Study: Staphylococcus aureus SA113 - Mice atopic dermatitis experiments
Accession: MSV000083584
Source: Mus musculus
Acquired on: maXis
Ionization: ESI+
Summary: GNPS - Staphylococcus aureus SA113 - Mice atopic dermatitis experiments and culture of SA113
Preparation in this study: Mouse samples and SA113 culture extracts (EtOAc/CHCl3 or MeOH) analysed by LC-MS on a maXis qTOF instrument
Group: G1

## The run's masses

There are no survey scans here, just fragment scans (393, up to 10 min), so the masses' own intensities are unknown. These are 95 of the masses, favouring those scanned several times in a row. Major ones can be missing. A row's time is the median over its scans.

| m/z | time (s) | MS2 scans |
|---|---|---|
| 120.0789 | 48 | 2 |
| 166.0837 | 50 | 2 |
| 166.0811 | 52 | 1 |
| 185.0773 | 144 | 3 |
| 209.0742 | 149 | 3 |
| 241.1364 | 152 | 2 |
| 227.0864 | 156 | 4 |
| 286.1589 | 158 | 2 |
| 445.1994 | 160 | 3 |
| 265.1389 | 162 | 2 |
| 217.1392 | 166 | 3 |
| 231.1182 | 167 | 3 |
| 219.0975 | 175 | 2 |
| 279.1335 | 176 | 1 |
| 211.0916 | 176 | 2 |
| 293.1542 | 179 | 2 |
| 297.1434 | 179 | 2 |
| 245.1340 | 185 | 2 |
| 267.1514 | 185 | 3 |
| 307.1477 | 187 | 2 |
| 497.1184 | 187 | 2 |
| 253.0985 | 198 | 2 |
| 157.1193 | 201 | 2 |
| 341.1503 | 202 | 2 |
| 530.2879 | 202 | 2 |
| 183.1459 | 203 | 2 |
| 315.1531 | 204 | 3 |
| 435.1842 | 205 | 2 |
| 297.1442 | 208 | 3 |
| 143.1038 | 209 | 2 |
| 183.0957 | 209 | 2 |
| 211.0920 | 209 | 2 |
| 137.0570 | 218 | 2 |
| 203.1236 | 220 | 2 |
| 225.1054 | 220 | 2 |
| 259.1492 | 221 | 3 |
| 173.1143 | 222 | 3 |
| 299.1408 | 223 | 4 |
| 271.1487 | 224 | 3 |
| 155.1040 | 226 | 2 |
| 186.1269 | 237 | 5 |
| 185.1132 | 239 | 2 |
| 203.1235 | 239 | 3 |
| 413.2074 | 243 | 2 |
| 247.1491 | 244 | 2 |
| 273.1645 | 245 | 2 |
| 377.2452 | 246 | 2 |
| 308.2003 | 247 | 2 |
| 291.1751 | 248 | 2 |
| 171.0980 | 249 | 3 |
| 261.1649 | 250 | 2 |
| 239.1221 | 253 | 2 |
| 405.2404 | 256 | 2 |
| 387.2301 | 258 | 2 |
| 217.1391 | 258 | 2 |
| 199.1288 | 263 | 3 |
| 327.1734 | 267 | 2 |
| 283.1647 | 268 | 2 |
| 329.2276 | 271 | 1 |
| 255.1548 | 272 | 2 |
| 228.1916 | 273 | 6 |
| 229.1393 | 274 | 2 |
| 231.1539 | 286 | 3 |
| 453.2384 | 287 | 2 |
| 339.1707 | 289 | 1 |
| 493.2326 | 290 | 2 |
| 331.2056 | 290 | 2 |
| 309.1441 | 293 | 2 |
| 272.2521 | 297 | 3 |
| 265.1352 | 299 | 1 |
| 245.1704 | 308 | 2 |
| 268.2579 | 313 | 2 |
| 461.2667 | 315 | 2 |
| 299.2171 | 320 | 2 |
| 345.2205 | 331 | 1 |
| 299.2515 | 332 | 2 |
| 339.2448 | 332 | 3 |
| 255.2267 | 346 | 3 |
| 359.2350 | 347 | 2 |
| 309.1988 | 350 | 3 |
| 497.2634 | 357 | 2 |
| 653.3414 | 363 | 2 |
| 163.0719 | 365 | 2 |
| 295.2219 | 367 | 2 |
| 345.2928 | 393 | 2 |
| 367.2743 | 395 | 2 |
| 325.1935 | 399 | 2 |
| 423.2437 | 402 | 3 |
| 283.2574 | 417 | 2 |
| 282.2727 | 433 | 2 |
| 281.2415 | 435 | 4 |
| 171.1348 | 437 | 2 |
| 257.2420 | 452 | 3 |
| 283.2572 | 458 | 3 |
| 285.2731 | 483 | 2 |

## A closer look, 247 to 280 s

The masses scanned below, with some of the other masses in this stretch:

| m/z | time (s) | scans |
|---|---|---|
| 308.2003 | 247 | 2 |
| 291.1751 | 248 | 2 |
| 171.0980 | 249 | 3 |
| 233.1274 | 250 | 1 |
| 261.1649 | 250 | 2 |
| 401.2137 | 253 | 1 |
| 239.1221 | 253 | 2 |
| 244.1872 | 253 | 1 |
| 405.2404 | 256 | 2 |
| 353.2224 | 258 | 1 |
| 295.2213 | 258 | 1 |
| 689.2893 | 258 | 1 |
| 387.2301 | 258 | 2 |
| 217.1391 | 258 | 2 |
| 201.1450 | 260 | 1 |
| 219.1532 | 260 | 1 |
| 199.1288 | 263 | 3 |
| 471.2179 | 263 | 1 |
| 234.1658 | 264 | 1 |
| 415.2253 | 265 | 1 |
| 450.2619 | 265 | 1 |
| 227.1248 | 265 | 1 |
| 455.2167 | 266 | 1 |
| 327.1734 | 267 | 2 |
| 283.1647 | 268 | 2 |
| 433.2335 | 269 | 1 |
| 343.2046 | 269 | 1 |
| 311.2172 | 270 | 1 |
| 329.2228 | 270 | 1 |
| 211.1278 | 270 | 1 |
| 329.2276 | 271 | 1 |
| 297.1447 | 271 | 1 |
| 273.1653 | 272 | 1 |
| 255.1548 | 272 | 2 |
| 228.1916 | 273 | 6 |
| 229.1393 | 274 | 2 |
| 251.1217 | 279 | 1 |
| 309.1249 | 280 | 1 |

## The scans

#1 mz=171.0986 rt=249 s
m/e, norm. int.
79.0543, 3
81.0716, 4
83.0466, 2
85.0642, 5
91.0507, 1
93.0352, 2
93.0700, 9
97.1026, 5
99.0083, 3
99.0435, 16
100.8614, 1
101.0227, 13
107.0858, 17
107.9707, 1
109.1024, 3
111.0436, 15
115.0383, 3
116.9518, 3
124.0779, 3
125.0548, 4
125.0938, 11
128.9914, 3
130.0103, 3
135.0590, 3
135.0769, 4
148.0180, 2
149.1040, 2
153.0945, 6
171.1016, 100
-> Peaks explained: 111.0436 C6H7O2+, 107.0858 C8H11+, 101.0227 C4H5O3+, 99.0435 C5H7O2+, 93.0700 C7H9+, 85.0642 C5H9O+. Ion C9H15O3+, likely [M+H]+ of C9H14O3; structure open.

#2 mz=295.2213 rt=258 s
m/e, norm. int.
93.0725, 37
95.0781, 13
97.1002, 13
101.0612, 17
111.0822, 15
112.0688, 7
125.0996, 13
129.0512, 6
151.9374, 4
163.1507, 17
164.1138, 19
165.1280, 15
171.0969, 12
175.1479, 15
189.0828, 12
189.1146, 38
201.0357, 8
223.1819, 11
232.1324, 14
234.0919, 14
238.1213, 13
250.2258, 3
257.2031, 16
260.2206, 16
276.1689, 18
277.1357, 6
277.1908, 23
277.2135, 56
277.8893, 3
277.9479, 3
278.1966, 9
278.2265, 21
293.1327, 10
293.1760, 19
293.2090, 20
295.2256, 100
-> Mass differences fit H2O to 277.2135. By mass alone: 97.1002 C7H13+. Formula: undetermined. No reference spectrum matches.

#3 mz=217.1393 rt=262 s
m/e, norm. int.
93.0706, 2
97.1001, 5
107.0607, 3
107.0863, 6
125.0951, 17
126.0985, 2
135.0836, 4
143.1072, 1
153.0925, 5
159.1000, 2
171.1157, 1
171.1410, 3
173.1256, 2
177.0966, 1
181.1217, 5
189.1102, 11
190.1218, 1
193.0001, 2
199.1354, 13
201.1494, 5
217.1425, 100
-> Mass differences fit C2H4 to 189.1102, 2 H2O to 181.1217. Ion C11H21O4+, likely [M+H]+ of C11H20O4; structure open.
Ranked candidates for C11H20O4 [M+H]+: azelaic acid monoethyl ester, CCOC(=O)CCCCCCCC(=O)O, p=34%; Dimethyl azelate, COC(=O)CCCCCCCC(=O)OC, p=6%; other, p=60%

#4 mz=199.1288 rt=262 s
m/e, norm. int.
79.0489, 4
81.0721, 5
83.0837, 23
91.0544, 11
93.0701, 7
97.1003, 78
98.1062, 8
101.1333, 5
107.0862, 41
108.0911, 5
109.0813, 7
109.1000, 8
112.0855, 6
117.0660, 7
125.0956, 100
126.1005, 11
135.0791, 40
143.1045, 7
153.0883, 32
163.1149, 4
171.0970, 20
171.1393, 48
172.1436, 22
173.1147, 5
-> Assigned product ions: 125.0956 C8H13O+, 97.1003 C7H13+. Composition C11H19O3+; not identified further.

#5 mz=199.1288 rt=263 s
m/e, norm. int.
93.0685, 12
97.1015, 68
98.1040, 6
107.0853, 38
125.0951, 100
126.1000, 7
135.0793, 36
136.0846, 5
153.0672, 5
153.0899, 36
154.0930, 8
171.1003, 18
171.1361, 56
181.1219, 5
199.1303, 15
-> Fragment formulas: 125.0951 C8H13O+, 97.1015 C7H13+. Composition C11H19O3+; not identified further.

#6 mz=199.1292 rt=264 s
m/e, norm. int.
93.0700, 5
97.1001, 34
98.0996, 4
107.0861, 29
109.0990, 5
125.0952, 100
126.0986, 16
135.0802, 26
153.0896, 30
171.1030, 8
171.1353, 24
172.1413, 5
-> Composition C11H19O3+; not identified further.

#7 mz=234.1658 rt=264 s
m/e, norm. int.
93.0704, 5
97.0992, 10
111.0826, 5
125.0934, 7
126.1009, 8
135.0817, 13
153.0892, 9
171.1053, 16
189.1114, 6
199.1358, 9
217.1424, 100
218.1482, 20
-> Mass differences fit NH3 to 217.1424. Formula: undetermined. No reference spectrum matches.

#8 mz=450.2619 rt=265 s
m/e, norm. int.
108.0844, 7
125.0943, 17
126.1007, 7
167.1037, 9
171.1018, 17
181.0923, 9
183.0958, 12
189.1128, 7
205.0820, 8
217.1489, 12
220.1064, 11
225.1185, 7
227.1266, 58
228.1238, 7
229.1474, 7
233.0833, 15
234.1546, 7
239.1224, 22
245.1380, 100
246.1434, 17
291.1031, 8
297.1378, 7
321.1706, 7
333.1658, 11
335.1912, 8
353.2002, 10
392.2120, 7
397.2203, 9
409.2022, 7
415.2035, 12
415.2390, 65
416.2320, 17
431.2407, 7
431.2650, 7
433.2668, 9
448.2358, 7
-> Ion formula probably C21H40NO9+.

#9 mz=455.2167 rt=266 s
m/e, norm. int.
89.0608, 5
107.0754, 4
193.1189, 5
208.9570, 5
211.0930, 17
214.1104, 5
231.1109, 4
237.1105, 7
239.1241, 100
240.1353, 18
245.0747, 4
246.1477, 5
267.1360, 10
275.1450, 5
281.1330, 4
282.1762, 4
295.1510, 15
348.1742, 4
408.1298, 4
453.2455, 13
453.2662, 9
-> Ion formula probably C21H36NaO9+.

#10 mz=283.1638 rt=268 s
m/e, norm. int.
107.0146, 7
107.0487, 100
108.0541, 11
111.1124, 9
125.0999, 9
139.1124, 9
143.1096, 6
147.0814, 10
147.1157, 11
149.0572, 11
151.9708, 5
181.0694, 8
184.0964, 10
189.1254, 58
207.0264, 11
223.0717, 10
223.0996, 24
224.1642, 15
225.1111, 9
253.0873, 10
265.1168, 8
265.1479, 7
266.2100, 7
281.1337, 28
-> Candidate ion formulas, none certain: C14H23N2O4+ 0.33. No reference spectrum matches.

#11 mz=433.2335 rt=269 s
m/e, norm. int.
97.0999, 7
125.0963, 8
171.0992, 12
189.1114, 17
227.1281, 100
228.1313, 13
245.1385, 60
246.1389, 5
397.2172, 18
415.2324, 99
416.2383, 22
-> Mass differences fit 2 H2O to 397.2172. By mass alone: 97.0999 C7H13+. Formula: undetermined. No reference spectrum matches.

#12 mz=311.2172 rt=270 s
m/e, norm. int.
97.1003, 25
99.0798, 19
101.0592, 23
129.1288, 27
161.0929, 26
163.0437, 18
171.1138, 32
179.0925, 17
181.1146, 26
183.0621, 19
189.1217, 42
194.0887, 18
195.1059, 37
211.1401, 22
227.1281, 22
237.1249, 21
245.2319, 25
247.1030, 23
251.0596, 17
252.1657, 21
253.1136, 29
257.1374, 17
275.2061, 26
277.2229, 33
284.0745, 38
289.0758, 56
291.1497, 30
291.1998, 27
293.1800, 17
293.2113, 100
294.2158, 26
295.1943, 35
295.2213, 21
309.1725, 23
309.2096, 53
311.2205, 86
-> Mass differences fit H2O to 293.2113. Ion formula probably C18H31O4+. A better scan would help confirm this. Much of the strong signal is not assigned to this ion.

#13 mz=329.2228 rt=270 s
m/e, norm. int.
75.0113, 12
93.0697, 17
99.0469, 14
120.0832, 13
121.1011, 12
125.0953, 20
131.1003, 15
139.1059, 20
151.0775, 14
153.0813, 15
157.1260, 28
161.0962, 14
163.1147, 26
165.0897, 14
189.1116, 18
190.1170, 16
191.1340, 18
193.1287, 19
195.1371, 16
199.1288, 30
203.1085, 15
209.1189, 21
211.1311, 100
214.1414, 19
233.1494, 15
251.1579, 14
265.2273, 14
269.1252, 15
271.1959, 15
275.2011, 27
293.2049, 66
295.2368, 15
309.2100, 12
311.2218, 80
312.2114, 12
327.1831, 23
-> Mass differences fit H2S to 295.2368, 2 H2O to 293.2049. Formula: undetermined. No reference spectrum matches.

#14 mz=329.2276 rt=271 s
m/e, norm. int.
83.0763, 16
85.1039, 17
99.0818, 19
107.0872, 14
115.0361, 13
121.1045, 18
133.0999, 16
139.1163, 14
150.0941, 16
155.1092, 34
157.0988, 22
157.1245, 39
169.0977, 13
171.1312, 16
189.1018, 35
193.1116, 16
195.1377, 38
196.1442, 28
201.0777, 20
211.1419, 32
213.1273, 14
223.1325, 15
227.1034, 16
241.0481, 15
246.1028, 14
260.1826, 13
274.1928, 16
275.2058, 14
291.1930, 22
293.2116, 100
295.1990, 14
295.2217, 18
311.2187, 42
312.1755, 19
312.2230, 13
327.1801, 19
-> Mass differences fit H2O to 311.2187, 2 H2O to 293.2116. By mass alone: 107.0872 C8H11+. Formula: undetermined. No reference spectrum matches.

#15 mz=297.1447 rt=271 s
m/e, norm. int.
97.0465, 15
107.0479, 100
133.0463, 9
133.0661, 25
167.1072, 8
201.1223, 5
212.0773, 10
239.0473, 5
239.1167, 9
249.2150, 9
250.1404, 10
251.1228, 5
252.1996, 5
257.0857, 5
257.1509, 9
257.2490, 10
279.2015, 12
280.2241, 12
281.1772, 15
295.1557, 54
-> Fragment formulas: 167.1072 C10H15O2+, 133.0661 C9H9O+, 107.0479 C7H7O+. Ion formula probably C19H21O3+.

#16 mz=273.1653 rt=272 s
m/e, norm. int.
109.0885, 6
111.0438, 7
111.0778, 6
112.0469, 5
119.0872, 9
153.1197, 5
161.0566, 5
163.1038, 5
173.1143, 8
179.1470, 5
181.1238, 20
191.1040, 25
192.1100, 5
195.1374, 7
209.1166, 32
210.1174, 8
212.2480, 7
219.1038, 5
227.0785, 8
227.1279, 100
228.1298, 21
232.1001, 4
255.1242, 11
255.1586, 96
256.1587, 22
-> Mass differences fit H2O to 255.1586, C2H6O to 227.1279. Candidate ion formulas, none certain: C14H25O5+ 0.78; C12H26NaO5+ 0.18. The first would be C14H24O5 as [M+H]+. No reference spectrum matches.

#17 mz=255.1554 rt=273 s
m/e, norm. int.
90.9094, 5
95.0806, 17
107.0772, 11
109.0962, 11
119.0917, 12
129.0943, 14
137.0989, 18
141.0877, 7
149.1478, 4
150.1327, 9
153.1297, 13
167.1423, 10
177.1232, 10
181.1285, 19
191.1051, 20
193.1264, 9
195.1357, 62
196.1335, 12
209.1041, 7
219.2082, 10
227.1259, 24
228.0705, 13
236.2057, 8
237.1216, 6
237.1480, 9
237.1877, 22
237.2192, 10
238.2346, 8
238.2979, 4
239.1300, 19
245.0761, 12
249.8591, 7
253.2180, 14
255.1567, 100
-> Mass differences fit H2O to 237.1480, C2H4 to 227.1259, C2H4O2 to 195.1357. Formula: undetermined. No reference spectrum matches.

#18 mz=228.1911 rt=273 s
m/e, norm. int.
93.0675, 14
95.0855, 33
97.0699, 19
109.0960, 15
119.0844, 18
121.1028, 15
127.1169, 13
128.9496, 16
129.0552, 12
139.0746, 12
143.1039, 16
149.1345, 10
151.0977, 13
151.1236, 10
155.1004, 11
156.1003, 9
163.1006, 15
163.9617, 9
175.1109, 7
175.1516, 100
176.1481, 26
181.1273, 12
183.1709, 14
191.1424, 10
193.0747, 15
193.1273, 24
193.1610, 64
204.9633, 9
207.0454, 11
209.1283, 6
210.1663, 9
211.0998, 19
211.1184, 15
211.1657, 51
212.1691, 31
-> Mass differences fit NH3 to 211.1657, CH3NO to 183.1709. By mass alone: 149.1345 C11H17+. Formula: undetermined. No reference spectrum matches.

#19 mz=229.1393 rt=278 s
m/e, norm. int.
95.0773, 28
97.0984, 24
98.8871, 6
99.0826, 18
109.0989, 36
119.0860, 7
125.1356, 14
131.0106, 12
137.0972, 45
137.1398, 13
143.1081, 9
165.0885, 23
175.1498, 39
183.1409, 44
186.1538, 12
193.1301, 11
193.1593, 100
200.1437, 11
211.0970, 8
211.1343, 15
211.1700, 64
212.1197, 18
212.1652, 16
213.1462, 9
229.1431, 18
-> Mass differences fit C5H8O4 to 97.0984. Formula: undetermined. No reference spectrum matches.

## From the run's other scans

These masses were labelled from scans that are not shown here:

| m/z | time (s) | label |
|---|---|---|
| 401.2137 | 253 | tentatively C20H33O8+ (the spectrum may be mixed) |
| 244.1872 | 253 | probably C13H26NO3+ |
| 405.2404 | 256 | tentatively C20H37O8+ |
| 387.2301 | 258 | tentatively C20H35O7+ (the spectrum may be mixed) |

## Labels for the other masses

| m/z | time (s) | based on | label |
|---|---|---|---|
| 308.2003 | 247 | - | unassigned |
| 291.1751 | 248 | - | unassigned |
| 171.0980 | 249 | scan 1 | probably C9H14O3 [M+H]+ |
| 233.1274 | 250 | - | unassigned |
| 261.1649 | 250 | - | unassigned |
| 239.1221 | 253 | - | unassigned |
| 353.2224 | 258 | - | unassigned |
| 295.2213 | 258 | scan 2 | unassigned |
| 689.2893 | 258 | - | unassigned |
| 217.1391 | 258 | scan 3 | probably C11H20O4 [M+H]+ |
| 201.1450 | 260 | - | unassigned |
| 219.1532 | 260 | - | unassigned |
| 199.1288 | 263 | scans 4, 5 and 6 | C11H19O3+ |
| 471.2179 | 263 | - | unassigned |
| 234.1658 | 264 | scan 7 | unassigned |
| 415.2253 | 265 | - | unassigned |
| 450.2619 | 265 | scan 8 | tentatively C21H40NO9+ |
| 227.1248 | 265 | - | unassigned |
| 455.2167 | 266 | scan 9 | tentatively C21H36NaO9+ |
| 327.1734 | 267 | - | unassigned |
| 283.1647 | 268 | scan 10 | unassigned |
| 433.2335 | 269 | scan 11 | unassigned |
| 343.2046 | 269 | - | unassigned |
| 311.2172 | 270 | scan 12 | tentatively C18H31O4+ (the spectrum may be mixed) |
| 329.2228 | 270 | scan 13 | unassigned |
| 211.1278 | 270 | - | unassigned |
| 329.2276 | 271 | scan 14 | unassigned |
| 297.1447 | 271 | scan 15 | tentatively C19H21O3+ |
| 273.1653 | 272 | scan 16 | unassigned |
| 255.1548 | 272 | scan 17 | unassigned |
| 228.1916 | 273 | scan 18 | unassigned |
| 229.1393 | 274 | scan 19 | unassigned |
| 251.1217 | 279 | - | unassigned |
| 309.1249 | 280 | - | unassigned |